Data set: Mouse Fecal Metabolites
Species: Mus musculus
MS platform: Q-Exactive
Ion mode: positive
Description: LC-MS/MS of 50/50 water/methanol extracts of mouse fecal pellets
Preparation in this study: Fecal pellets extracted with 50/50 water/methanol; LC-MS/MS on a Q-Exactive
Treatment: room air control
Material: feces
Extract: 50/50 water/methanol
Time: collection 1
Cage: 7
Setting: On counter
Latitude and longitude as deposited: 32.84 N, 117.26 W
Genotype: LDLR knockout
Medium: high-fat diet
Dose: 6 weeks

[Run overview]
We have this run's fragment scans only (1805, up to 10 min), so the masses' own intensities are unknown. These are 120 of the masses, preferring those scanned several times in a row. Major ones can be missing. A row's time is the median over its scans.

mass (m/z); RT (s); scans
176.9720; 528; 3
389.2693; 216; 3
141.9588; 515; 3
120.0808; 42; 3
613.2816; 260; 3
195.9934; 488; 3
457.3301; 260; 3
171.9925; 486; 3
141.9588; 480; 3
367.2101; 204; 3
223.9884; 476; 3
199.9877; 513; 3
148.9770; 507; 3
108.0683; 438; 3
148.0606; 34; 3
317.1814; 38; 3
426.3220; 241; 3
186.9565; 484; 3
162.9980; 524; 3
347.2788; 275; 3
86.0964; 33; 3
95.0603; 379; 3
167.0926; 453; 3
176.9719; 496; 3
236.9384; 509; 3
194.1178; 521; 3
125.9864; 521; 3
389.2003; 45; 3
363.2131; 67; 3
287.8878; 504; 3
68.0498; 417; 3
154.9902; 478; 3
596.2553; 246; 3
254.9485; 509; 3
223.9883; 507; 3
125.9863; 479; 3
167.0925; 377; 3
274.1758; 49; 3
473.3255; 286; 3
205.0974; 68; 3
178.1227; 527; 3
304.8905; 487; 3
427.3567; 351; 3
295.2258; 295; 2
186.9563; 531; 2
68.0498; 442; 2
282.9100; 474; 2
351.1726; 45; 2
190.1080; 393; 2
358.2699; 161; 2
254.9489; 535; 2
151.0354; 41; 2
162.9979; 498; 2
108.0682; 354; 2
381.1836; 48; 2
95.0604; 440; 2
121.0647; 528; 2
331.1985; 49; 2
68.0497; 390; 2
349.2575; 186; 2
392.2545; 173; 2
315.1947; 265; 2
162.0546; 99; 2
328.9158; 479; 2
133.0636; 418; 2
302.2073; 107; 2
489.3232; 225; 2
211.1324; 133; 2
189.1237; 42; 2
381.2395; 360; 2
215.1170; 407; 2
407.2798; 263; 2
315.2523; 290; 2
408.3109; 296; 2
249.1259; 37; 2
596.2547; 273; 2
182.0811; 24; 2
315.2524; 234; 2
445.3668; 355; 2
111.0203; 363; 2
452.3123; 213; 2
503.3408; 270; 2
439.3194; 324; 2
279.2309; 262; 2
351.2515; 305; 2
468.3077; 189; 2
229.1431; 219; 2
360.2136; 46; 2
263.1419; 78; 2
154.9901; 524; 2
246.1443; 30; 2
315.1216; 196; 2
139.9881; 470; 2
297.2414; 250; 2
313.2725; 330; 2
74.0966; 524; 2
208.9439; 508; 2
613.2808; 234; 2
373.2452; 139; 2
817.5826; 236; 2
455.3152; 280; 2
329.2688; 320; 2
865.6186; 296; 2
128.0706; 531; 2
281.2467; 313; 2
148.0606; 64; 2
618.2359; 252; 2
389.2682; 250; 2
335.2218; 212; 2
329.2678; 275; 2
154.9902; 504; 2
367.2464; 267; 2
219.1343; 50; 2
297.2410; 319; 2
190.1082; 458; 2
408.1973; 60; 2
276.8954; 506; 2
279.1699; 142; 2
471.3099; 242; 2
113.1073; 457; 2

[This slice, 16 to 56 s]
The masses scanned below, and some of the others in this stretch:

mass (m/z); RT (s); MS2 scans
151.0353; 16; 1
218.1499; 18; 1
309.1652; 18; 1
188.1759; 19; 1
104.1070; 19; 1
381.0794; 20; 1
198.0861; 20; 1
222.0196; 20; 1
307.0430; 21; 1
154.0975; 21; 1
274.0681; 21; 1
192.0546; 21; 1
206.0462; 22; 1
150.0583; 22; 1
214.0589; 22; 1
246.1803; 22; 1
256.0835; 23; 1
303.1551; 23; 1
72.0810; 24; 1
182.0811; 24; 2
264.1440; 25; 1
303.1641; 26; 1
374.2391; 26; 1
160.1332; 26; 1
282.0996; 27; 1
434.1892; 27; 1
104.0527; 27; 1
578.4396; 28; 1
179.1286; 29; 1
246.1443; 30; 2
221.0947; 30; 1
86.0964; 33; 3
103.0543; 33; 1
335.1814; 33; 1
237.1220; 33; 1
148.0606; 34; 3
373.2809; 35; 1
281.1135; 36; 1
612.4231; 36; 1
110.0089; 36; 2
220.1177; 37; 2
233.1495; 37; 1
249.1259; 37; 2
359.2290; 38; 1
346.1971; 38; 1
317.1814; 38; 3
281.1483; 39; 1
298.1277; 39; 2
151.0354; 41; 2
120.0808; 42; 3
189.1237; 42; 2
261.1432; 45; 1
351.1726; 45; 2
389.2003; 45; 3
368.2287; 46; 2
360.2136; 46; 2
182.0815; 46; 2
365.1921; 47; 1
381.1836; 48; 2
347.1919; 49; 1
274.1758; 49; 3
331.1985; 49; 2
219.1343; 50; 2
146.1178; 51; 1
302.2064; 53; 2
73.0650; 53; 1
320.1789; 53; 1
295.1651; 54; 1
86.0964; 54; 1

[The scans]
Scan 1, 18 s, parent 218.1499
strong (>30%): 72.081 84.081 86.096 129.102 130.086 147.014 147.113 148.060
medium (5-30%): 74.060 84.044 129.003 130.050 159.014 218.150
Level 3: related to the [M+H]+ ion of Lysyl-Isoleucine, CCC(C)C(NC(=O)C(N)CCCCN)C(=O)O, with -C3H6 (-42.0470 Da). 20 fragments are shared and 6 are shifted. Ion C9H20N3O3+, neutral C9H19N3O3. The link is tentative.
Peaks: 72.081 = C4H10N+ loss of C5H10N2O3; 74.060 = C3H8NO+ loss of C6H12N2O2; 84.044 = C4H6NO+ loss of C5H14N2O2; 84.081 = C5H10N+ loss of C4H10N2O3; 86.096 = C5H12N+ loss of C4H8N2O3; 129.102 = C6H13N2O+ loss of C3H7NO2; 130.050 = C5H8NO3+ loss of C4H12N2; 130.086 = C6H12NO2+ loss of C3H8N2O; 147.113 = C6H15N2O2+ loss of C3H5NO; 218.150 = C9H20N3O3+ precursor

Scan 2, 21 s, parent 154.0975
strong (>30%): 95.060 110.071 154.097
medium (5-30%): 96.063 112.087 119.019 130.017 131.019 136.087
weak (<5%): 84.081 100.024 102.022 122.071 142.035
Tentative: N-Acetylhistamine (C7H11N3O, [M+H]+), CC(=O)NCCc1c[nH]cn1, or a close isomer.
Peaks: 95.060 = C5H7N2+ loss of C2H5NO; 112.087 = C5H10N3+ loss of C2H2O; 136.087 = C7H10N3+ loss of H2O; 154.097 = C7H12N3O+ precursor

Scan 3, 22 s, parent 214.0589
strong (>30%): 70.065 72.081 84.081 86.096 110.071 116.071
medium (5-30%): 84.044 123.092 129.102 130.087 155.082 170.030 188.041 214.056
[M+K]+ of C6H13N3O3, probably Citrulline, NC(=O)NCCCC(N)C(=O)O. Confidence 0.79. Class: Carboxylic acids and derivatives. This scan alone may not settle the call.
Peaks: 70.065 = C4H8N+ loss of C2H5KN2O3; 72.081 = C4H10N+ loss of C2H3KN2O3; 84.044 = C4H6NO+ loss of C2H7KN2O2; 84.081 = C5H10N+ loss of CH3KN2O3; 86.096 = C5H12N+ loss of CHKN2O3; 110.071 = C5H8N3+; 116.071 = C5H10NO2+ (*CCCC(N)C(=O)O); 129.102 = C6H13N2O+ loss of KNO2; 130.087 = C6H12NO2+ loss of HKN2O
Ranked candidates for C6H13N3O3 [M+K]+: Citrulline, NC(=O)NCCCC(N)C(=O)O 0.79; other 0.21

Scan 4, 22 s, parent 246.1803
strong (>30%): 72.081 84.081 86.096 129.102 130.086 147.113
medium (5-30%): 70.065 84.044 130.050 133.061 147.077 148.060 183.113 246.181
C11H24N3O3+; most likely C11H23N3O3 as [M+H]+. No structure assigned. Confidence 0.93. Class: Carboxylic acids and derivatives.
Peaks: 70.065 = C4H8N+ loss of C7H16N2O3; 72.081 = C4H10N+ loss of C7H14N2O3; 84.044 = C4H6NO+ loss of C7H18N2O2; 84.081 = C5H10N+ loss of C6H14N2O3; 86.096 = C5H12N+ loss of C6H12N2O3; 129.102 = C6H13N2O+ loss of C5H11NO2; 130.050 = C5H8NO3+ loss of C6H16N2; 130.086 = C6H12NO2+ loss of C5H12N2O; 133.061 = C4H9N2O3+ loss of C7H15N; 147.077 = C5H11N2O3+ loss of C6H13N; 147.113 = C6H15N2O2+ loss of C5H9NO; 183.113 = C9H15N2O2+; 246.181 = C11H24N3O3+ precursor
Ranked candidates for C11H23N3O3 [M+H]+: Valyllysine, CC(C)C(N)C(=O)NC(CCCCN)C(=O)O 0.39; Lysylvaline, CC(C)C(NC(=O)C(N)CCCCN)C(=O)O 0.05; other 0.56

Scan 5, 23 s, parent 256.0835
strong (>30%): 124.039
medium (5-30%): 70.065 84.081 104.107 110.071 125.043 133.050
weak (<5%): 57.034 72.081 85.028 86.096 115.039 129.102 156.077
The ion is C11H14NO6+. Confidence 0.99.
Peaks: 70.065 = C4H8N+ loss of C7H6O6; 72.081 = C4H10N+ loss of C7H4O6; 84.081 = C5H10N+ loss of C6H4O6; 85.028 = C4H5O2+ loss of C7H9NO4; 124.039 = C6H6NO2+ loss of C5H8O4; 133.050 = C5H9O4+ loss of C6H5NO2

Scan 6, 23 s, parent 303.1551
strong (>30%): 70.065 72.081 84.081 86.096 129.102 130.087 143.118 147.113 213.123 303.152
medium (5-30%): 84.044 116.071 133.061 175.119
Best ion formula, uncertain: C13H23N2O6+. This spectrum alone may not be enough to confirm it. Confidence 0.60.
Peaks: 70.065 = C4H8N+; 72.081 = C4H10N+; 84.044 = C4H6NO+; 84.081 = C5H10N+; 86.096 = C5H12N+; 116.071 = C5H10NO2+ loss of C8H13NO4; 129.102 = C6H13N2O+ loss of C7H10O5; 130.087 = C6H12NO2+ loss of C7H11NO4; 133.061 = C4H9N2O3+ loss of C9H14O3; 143.118 = C7H15N2O+ loss of C6H8O5; 147.113 = C6H15N2O2+ loss of C7H8O4; 213.123 = C10H17N2O3+ loss of C3H6O3; 303.152 = C13H23N2O6+ precursor
Ranked candidates for C13H22N2O6 [M+H]+: CC(=O)NC(CCCN(O)C(=O)C=C(C)CCO)C(=O)O 0.29; other 0.71

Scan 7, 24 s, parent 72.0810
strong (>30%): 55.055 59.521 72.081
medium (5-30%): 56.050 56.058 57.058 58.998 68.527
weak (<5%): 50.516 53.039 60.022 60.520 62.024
The ion is C4H10N+. Possibly formed in the source.

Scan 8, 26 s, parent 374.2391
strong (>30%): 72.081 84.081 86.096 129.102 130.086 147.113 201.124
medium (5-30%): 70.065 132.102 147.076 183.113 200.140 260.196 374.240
[M+H]+ of C16H31N5O5; a weak lead is asparagylleucyllysine, CC(C)CC(NC(=O)C(N)CC(N)=O)C(=O)NC(CCCCN)C(=O)O or something close to it. Confidence 0.51.
Peaks: 70.065 = C4H8N+; 72.081 = C4H10N+; 84.081 = C5H10N+; 86.096 = C5H12N+; 129.102 = C6H13N2O+; 130.086 = C6H12NO2+; 132.102 = C6H14NO2+; 147.076 = C5H11N2O3+; 147.113 = C6H15N2O2+; 183.113 = C9H15N2O2+ loss of C7H17N3O3; 200.140 = C9H18N3O2+ loss of C7H14N2O3; 201.124 = C9H17N2O3+ loss of C7H15N3O2; 260.196 = C12H26N3O3+ loss of C4H6N2O2; 374.240 = C16H32N5O5+ precursor
Ranked candidates for C16H31N5O5 [M+H]+: asparagylleucyllysine, CC(C)CC(NC(=O)C(N)CC(N)=O)C(=O)NC(CCCCN)C(=O)O 0.21; asparagylisoleucyllysine, CCC(C)C(NC(=O)C(N)CC(N)=O)C(=O)NC(CCCCN)C(=O)O 0.07; other 0.72

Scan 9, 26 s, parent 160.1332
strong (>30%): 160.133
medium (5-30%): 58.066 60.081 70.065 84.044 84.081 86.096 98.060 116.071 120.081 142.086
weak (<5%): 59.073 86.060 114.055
The ion is C8H18NO2+. Confidence 1.00.
Peaks: 58.066 = C3H8N+ loss of C5H10O2; 60.081 = C3H10N+ loss of C5H8O2; 70.065 = C4H8N+ loss of C4H10O2; 84.044 = C4H6NO+; 84.081 = C5H10N+ loss of C3H8O2; 86.060 = C4H8NO+ loss of C4H10O; 86.096 = C5H12N+ loss of C3H6O2; 98.060 = C5H8NO+; 116.071 = C5H10NO2+ loss of C3H8; 160.133 = C8H18NO2+ precursor

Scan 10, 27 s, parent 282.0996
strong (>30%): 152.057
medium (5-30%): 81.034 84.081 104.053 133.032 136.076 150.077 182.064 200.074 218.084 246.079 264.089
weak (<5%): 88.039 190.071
C10H20NO6S+; most likely C10H19NO6S as [M+H]+. No structure assigned. This scan alone may not settle the call. Confidence 0.80.
Peaks: 81.034 = C5H5O+; 84.081 = C5H10N+ loss of C5H10O6S; 104.053 = C4H10NS+ loss of C6H10O6; 133.032 = C5H9O2S+ loss of C5H11NO4; 136.076 = C8H10NO+; 150.077 = C5H12NO4+ loss of C5H8O2S; 152.057 = C4H10NO5+ loss of C6H10OS; 182.064 = C9H12NOS+; 200.074 = C9H14NO2S+; 218.084 = C9H16NO3S+ loss of CH2O2 + H2O; 246.079 = C10H16NO4S+ loss of 2 H2O; 264.089 = C10H18NO5S+ loss of H2O

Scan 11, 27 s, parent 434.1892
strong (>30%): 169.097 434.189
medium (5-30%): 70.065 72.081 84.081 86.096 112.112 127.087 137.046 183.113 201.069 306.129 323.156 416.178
C17H32N5O4S2+; most likely C17H31N5O4S2 as [M+H]+. No structure assigned. Confidence 0.86.
Peaks: 70.065 = C4H8N+; 72.081 = C4H10N+; 84.081 = C5H10N+; 86.096 = C5H12N+; 112.112 = C7H14N+; 127.087 = C6H11N2O+; 169.097 = C8H13N2O2+; 183.113 = C9H15N2O2+; 416.178 = C17H30N5O3S2+ loss of H2O; 434.189 = C17H32N5O4S2+ precursor

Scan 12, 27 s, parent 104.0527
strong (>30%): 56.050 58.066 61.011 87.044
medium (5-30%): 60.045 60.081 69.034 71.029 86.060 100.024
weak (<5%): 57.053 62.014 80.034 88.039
Best ion formula, uncertain: C4H10NS+. Possibly formed in the source. Confidence 0.86.
Peaks: 56.050 = C3H6N+ loss of CH4S; 58.066 = C3H8N+ loss of CH2S; 60.081 = C3H10N+ loss of CS; 61.011 = C2H5S+ loss of C2H5N

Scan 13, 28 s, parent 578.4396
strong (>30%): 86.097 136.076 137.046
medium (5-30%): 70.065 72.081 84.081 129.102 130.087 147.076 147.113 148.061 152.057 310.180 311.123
Low-mass fragments fit 86.097 C5H12N+, 84.081 C5H10N+, 72.081 C4H10N+, 70.065 C4H8N+.

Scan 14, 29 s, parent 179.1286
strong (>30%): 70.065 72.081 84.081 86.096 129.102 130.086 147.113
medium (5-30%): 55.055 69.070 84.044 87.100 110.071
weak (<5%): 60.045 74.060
Best ion formula, uncertain: C9H15N4+. This spectrum alone may not be enough to confirm it. Confidence 0.55.
Peaks: 55.055 = C4H7+ loss of C5H8N4; 69.070 = C5H9+ loss of C4H6N4; 70.065 = C4H8N+ loss of C5H7N3; 72.081 = C4H10N+ loss of C5H5N3; 84.081 = C5H10N+ loss of C4H5N3; 86.096 = C5H12N+ loss of C4H3N3; 110.071 = C5H8N3+ loss of C4H7N

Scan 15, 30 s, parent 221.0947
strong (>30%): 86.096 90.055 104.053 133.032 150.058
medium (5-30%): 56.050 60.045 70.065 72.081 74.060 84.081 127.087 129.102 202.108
C8H17N2O3S+; most likely C8H16N2O3S as [M+H]+. No structure assigned. Confidence 0.99. Class: Carboxylic acids and derivatives.
Peaks: 56.050 = C3H6N+ loss of C5H11NO3S; 60.045 = C2H6NO+ loss of C6H11NO2S; 70.065 = C4H8N+ loss of C4H9NO3S; 72.081 = C4H10N+ loss of C4H7NO3S; 74.060 = C3H8NO+ loss of C5H9NO2S; 84.081 = C5H10N+ loss of C3H7NO3S; 86.096 = C5H12N+ loss of C3H5NO3S; 90.055 = C3H8NO2+ loss of C5H9NOS; 104.053 = C4H10NS+ loss of C4H7NO3; 127.087 = C6H11N2O+ loss of C2H6O2S; 129.102 = C6H13N2O+ loss of C2H4O2S; 133.032 = C5H9O2S+ loss of C3H8N2O; 150.058 = C5H12NO2S+ loss of C3H5NO

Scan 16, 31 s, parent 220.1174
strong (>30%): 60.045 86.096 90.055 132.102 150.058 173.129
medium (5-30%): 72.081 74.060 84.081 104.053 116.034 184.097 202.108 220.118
[M+H]+ of C9H17NO5; best candidate, uncertain: pantothenic acid, CC(C)(CO)C(O)C(=O)NCCC(=O)O. Confidence 0.58.
Peaks: 60.045 = C2H6NO+ loss of C7H12O4; 72.081 = C4H10N+ loss of C5H8O5; 74.060 = C3H8NO+ loss of C6H10O4; 84.081 = C5H10N+ loss of C4H8O5; 86.096 = C5H12N+ loss of C4H6O5; 90.055 = C3H8NO2+ loss of C6H10O3; 116.034 = C4H6NO3+ loss of C5H12O2; 132.102 = C6H14NO2+ loss of C3H4O3; 184.097 = C9H14NO3+ loss of 2 H2O; 202.108 = C9H16NO4+ loss of H2O; 220.118 = C9H18NO5+ precursor
Ranked candidates for C9H17NO5 [M+H]+: pantothenic acid, CC(C)(CO)C(O)C(=O)NCCC(=O)O 0.58; other 0.42

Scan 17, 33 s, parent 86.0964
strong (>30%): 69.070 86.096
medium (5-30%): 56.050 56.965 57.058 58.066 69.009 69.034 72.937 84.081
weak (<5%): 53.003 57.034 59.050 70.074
C5H12N+; most likely C5H11N as [M+H]+. No structure assigned. Confidence 0.78.
Peaks: 56.050 = C3H6N+ loss of C2H6; 58.066 = C3H8N+ loss of C2H4; 69.070 = C5H9+ loss of NH3; 86.096 = C5H12N+ precursor
Ranked candidates for C5H11N [M+H]+: Piperidine, C1CCNCC1 0.16; pentan-2-imine, CCCC(C)=N 0.04; 2-Methylpyrrolidine, CC1CCCN1 0.03; other 0.77

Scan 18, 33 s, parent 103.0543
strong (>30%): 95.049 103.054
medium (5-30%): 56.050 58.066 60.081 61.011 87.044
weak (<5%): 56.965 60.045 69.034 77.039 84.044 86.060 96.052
The ion is C8H7+. This scan alone may not settle the call.

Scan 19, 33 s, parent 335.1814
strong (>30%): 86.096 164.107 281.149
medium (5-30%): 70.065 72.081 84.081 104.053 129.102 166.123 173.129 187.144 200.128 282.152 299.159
Losses from the precursor: 2 H2O to 299.159, 3 H2O to 281.149, C6H10O5 to 173.129. Formula candidates: C14H27N2O7+ 0.84. Top candidate: [M+H]+ of C14H26N2O7. If C14H27N2O7+: peaks explained: 299.159 C14H23N2O5+, 281.149 C14H21N2O4+, 200.128 C10H18NO3+, 187.144 C9H19N2O2+, 173.129 C8H17N2O2+, 166.123 C10H16NO+, 164.107 C10H14NO+, 129.102 C6H13N2O+, 86.096 C5H12N+, 84.081 C5H10N+, 72.081 C4H10N+, 70.065 C4H8N+.

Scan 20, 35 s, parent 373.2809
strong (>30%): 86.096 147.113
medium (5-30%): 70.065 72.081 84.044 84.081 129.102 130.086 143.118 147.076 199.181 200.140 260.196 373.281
Formula C18H36N4O4, ion [M+H]+. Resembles isoleucylisoleucyllysine (O=C(O)C(CCCCN)NC(=O)C(NC(=O)C(N)C(C)CC)C(C)CC) but not peak for peak; possibly an isomer.
Peaks: 70.065 = C4H8N+; 72.081 = C4H10N+; 84.044 = C4H6NO+; 84.081 = C5H10N+; 86.096 = C5H12N+; 129.102 = C6H13N2O+; 130.086 = C6H12NO2+; 147.113 = C6H15N2O2+; 199.181 = C11H23N2O+ loss of C7H14N2O3; 260.196 = C12H26N3O3+ loss of C6H11NO; 373.281 = C18H37N4O4+ precursor

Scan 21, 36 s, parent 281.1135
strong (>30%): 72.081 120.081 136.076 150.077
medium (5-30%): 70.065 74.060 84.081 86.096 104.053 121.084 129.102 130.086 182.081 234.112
[M+H]+ of C13H16N2O5; a weak lead is H-phe-asp-oh, NC(Cc1ccccc1)C(=O)NC(CC(=O)O)C(=O)O or something close to it. Confidence 0.69.
Peaks: 70.065 = C4H8N+; 72.081 = C4H10N+; 74.060 = C3H8NO+; 84.081 = C5H10N+ loss of C8H7NO5; 86.096 = C5H12N+ loss of C8H5NO5; 120.081 = C8H10N+ loss of C5H7NO5; 129.102 = C6H13N2O+ loss of C7H4O4; 130.086 = C6H12NO2+ loss of C7H5NO3; 136.076 = C8H10NO+ loss of C5H7NO4; 150.077 = C5H12NO4+ loss of C8H5NO; 182.081 = C9H12NO3+ loss of C4H5NO2

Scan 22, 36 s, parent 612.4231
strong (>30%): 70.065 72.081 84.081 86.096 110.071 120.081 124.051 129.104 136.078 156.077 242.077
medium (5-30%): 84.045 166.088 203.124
Low-mass fragments fit 120.081 C8H10N+, 86.096 C5H12N+, 84.081 C5H10N+, 84.045 C4H6NO+, 72.081 C4H10N+, 70.065 C4H8N+.

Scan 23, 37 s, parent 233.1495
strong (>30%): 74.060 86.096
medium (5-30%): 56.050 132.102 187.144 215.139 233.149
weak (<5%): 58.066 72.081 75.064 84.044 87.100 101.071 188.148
C10H21N2O4+; most likely C10H20N2O4 as [M+H]+. No structure assigned. Confidence 0.98.
Peaks: 56.050 = C3H6N+ loss of C7H15NO4; 74.060 = C3H8NO+ loss of C7H13NO3; 86.096 = C5H12N+ loss of C5H9NO4; 101.071 = C4H9N2O+ loss of C6H12O3; 132.102 = C6H14NO2+ loss of C4H7NO2; 187.144 = C9H19N2O2+ loss of CH2O2; 215.139 = C10H19N2O3+ loss of H2O; 233.149 = C10H21N2O4+ precursor

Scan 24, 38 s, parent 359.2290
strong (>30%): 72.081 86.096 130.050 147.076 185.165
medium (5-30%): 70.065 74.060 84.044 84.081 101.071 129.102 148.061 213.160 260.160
C16H31N4O5+; most likely C16H30N4O5 as [M+H]+. No structure assigned. Confidence 0.97.
Peaks: 70.065 = C4H8N+; 72.081 = C4H10N+; 74.060 = C3H8NO+; 84.044 = C4H6NO+; 84.081 = C5H10N+; 86.096 = C5H12N+; 101.071 = C4H9N2O+; 129.102 = C6H13N2O+; 130.050 = C5H8NO3+; 147.076 = C5H11N2O3+; 148.061 = C5H10NO4+; 185.165 = C10H21N2O+ loss of C6H10N2O4; 213.160 = C11H21N2O2+ loss of C5H10N2O3; 260.160 = C11H22N3O4+ loss of C5H9NO
Ranked candidates for C16H30N4O5 [M+H]+: Val-Leu-Gln, CC(C)CC(NC(=O)C(N)C(C)C)C(=O)NC(CCC(N)=O)C(=O)O 0.21; Val-Ile-Gln, CCC(C)C(NC(=O)C(N)C(C)C)C(=O)NC(CCC(N)=O)C(=O)O 0.12; other 0.67

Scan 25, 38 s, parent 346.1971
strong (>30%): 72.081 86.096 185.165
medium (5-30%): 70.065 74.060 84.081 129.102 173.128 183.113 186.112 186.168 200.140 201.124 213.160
C15H28N3O6+; most likely C15H27N3O6 as [M+H]+. No structure assigned. Confidence 0.97.
Peaks: 70.065 = C4H8N+; 72.081 = C4H10N+; 74.060 = C3H8NO+; 84.081 = C5H10N+; 86.096 = C5H12N+; 129.102 = C6H13N2O+; 173.128 = C8H17N2O2+ loss of C7H11NO4; 183.113 = C9H15N2O2+ loss of C6H13NO4; 185.165 = C10H21N2O+ loss of C5H7NO5; 186.112 = C9H16NO3+ loss of C6H12N2O3; 200.140 = C9H18N3O2+ loss of C6H10O4; 201.124 = C9H17N2O3+ loss of C6H11NO3; 213.160 = C11H21N2O2+ loss of C4H7NO4
Ranked candidates for C15H27N3O6 [M+H]+: Val-Leu-Asp, CC(C)CC(NC(=O)C(N)C(C)C)C(=O)NC(CC(=O)O)C(=O)O 0.11; Val-Ile-Asp, CCC(C)C(NC(=O)C(N)C(C)C)C(=O)NC(CC(=O)O)C(=O)O 0.05; Leu-Val-Asp, CC(C)CC(N)C(=O)NC(C(=O)NC(CC(=O)O)C(=O)O)C(C)C 0.03; other 0.81

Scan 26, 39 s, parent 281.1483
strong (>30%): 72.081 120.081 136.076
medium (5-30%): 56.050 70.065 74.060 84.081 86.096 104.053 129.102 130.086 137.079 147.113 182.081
Likely Val-Tyr, CC(C)C(N)C(=O)NC(Cc1ccc(O)cc1)C(=O)O or a close isomer (C14H20N2O4, [M+H]+). Confidence 0.70.
Peaks: 56.050 = C3H6N+; 70.065 = C4H8N+; 72.081 = C4H10N+; 74.060 = C3H8NO+; 84.081 = C5H10N+ loss of C9H11NO4; 86.096 = C5H12N+ loss of C9H9NO4; 120.081 = C8H10N+ loss of C6H11NO4; 129.102 = C6H13N2O+ loss of C8H8O3; 130.086 = C6H12NO2+ loss of C8H9NO2; 136.076 = C8H10NO+ loss of C6H11NO3; 147.113 = C6H15N2O2+ loss of C8H6O2; 182.081 = C9H12NO3+ loss of C5H9NO

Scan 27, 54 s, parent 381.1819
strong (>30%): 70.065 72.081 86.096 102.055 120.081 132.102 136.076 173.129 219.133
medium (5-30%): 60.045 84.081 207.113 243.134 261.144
Low-mass fragments fit 120.081 C8H10N+, 102.055 C4H8NO2+, 86.096 C5H12N+, 84.081 C5H10N+, 72.081 C4H10N+, 70.065 C4H8N+, 60.045 C2H6NO+. Formula candidates: C22H25N2O4+ 0.16.

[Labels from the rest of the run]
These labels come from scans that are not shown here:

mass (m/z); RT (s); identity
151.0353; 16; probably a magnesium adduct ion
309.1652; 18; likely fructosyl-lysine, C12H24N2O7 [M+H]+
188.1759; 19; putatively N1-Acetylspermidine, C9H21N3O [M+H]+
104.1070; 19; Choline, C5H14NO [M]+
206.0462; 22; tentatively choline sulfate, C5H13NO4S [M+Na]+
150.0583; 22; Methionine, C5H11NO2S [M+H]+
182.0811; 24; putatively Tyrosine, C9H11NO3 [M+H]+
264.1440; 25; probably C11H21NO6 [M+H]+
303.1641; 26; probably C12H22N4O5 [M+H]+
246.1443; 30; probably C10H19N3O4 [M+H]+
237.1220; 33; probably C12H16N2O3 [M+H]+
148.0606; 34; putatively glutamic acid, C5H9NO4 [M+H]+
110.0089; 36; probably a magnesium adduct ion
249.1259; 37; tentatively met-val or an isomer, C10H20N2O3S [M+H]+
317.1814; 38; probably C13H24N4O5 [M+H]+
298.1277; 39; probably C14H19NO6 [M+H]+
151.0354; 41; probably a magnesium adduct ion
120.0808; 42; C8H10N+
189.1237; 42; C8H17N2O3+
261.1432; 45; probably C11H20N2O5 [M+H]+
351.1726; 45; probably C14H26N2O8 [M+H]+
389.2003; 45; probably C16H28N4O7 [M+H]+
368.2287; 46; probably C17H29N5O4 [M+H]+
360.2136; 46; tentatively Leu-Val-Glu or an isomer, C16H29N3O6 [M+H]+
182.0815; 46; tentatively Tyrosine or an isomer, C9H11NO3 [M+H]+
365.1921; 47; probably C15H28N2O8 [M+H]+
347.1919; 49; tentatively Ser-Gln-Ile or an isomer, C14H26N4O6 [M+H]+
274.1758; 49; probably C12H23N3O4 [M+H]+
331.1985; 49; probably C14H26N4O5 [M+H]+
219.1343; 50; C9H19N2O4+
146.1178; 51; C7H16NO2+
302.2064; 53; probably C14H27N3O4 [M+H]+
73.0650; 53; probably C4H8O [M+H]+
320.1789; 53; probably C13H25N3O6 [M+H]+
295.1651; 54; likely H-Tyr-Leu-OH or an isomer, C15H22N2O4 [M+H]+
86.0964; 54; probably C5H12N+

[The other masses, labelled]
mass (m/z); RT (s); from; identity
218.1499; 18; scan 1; probably C9H19N3O3 [M+H]+
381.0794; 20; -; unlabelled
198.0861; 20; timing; probably [M+Na]+ of the molecule that gives 214.0589 (likely Citrulline)
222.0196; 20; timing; probably [M+K]+ of the molecule that gives 206.0462 (tentatively choline sulfate)
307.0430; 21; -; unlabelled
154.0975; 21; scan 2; tentatively N-Acetylhistamine or an isomer, C7H11N3O [M+H]+
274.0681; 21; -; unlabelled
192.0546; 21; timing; probably [M+K]+ of the molecule that gives 154.0975 (tentatively N-Acetylhistamine or an isomer)
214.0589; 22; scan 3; likely Citrulline, C6H13N3O3 [M+K]+
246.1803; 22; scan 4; probably C11H23N3O3 [M+H]+
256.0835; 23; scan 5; C11H14NO6+
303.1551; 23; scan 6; tentatively C13H23N2O6+
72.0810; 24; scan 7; probably C4H10N+
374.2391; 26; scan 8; tentatively asparagylleucyllysine or an isomer, C16H31N5O5 [M+H]+
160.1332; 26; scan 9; C8H18NO2+
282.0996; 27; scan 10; probably C10H19NO6S [M+H]+
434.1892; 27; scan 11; probably C17H31N5O4S2 [M+H]+
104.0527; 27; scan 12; tentatively C4H10NS+
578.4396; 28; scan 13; unlabelled
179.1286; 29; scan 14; tentatively C9H15N4+
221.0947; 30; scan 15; probably C8H16N2O3S [M+H]+
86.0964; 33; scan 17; probably C5H11N [M+H]+
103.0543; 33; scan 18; probably C8H7+
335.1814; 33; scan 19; unlabelled
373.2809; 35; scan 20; tentatively isoleucylisoleucyllysine or an isomer, C18H36N4O4 [M+H]+
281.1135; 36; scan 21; tentatively H-phe-asp-oh or an isomer, C13H16N2O5 [M+H]+
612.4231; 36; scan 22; unlabelled
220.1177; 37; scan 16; tentatively pantothenic acid, C9H17NO5 [M+H]+
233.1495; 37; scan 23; probably C10H20N2O4 [M+H]+
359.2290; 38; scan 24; probably C16H30N4O5 [M+H]+
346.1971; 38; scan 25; probably C15H27N3O6 [M+H]+
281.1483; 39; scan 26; likely Val-Tyr or an isomer, C14H20N2O4 [M+H]+
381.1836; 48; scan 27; unlabelled

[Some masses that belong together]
- At 21 s, 2 masses probably come from one molecule, tentatively N-Acetylhistamine or an isomer (C7H11N3O): 154.0975 [M+H]+ and 192.0546 [M+K]+.
- At 22 s, 2 masses probably come from one molecule, tentatively choline sulfate (C5H13NO4S): 206.0462 [M+Na]+ and 222.0196 [M+K]+.
- At 22 s, 2 masses probably come from one molecule, likely Citrulline (C6H13N3O3): 214.0589 [M+K]+ and 198.0861 [M+Na]+.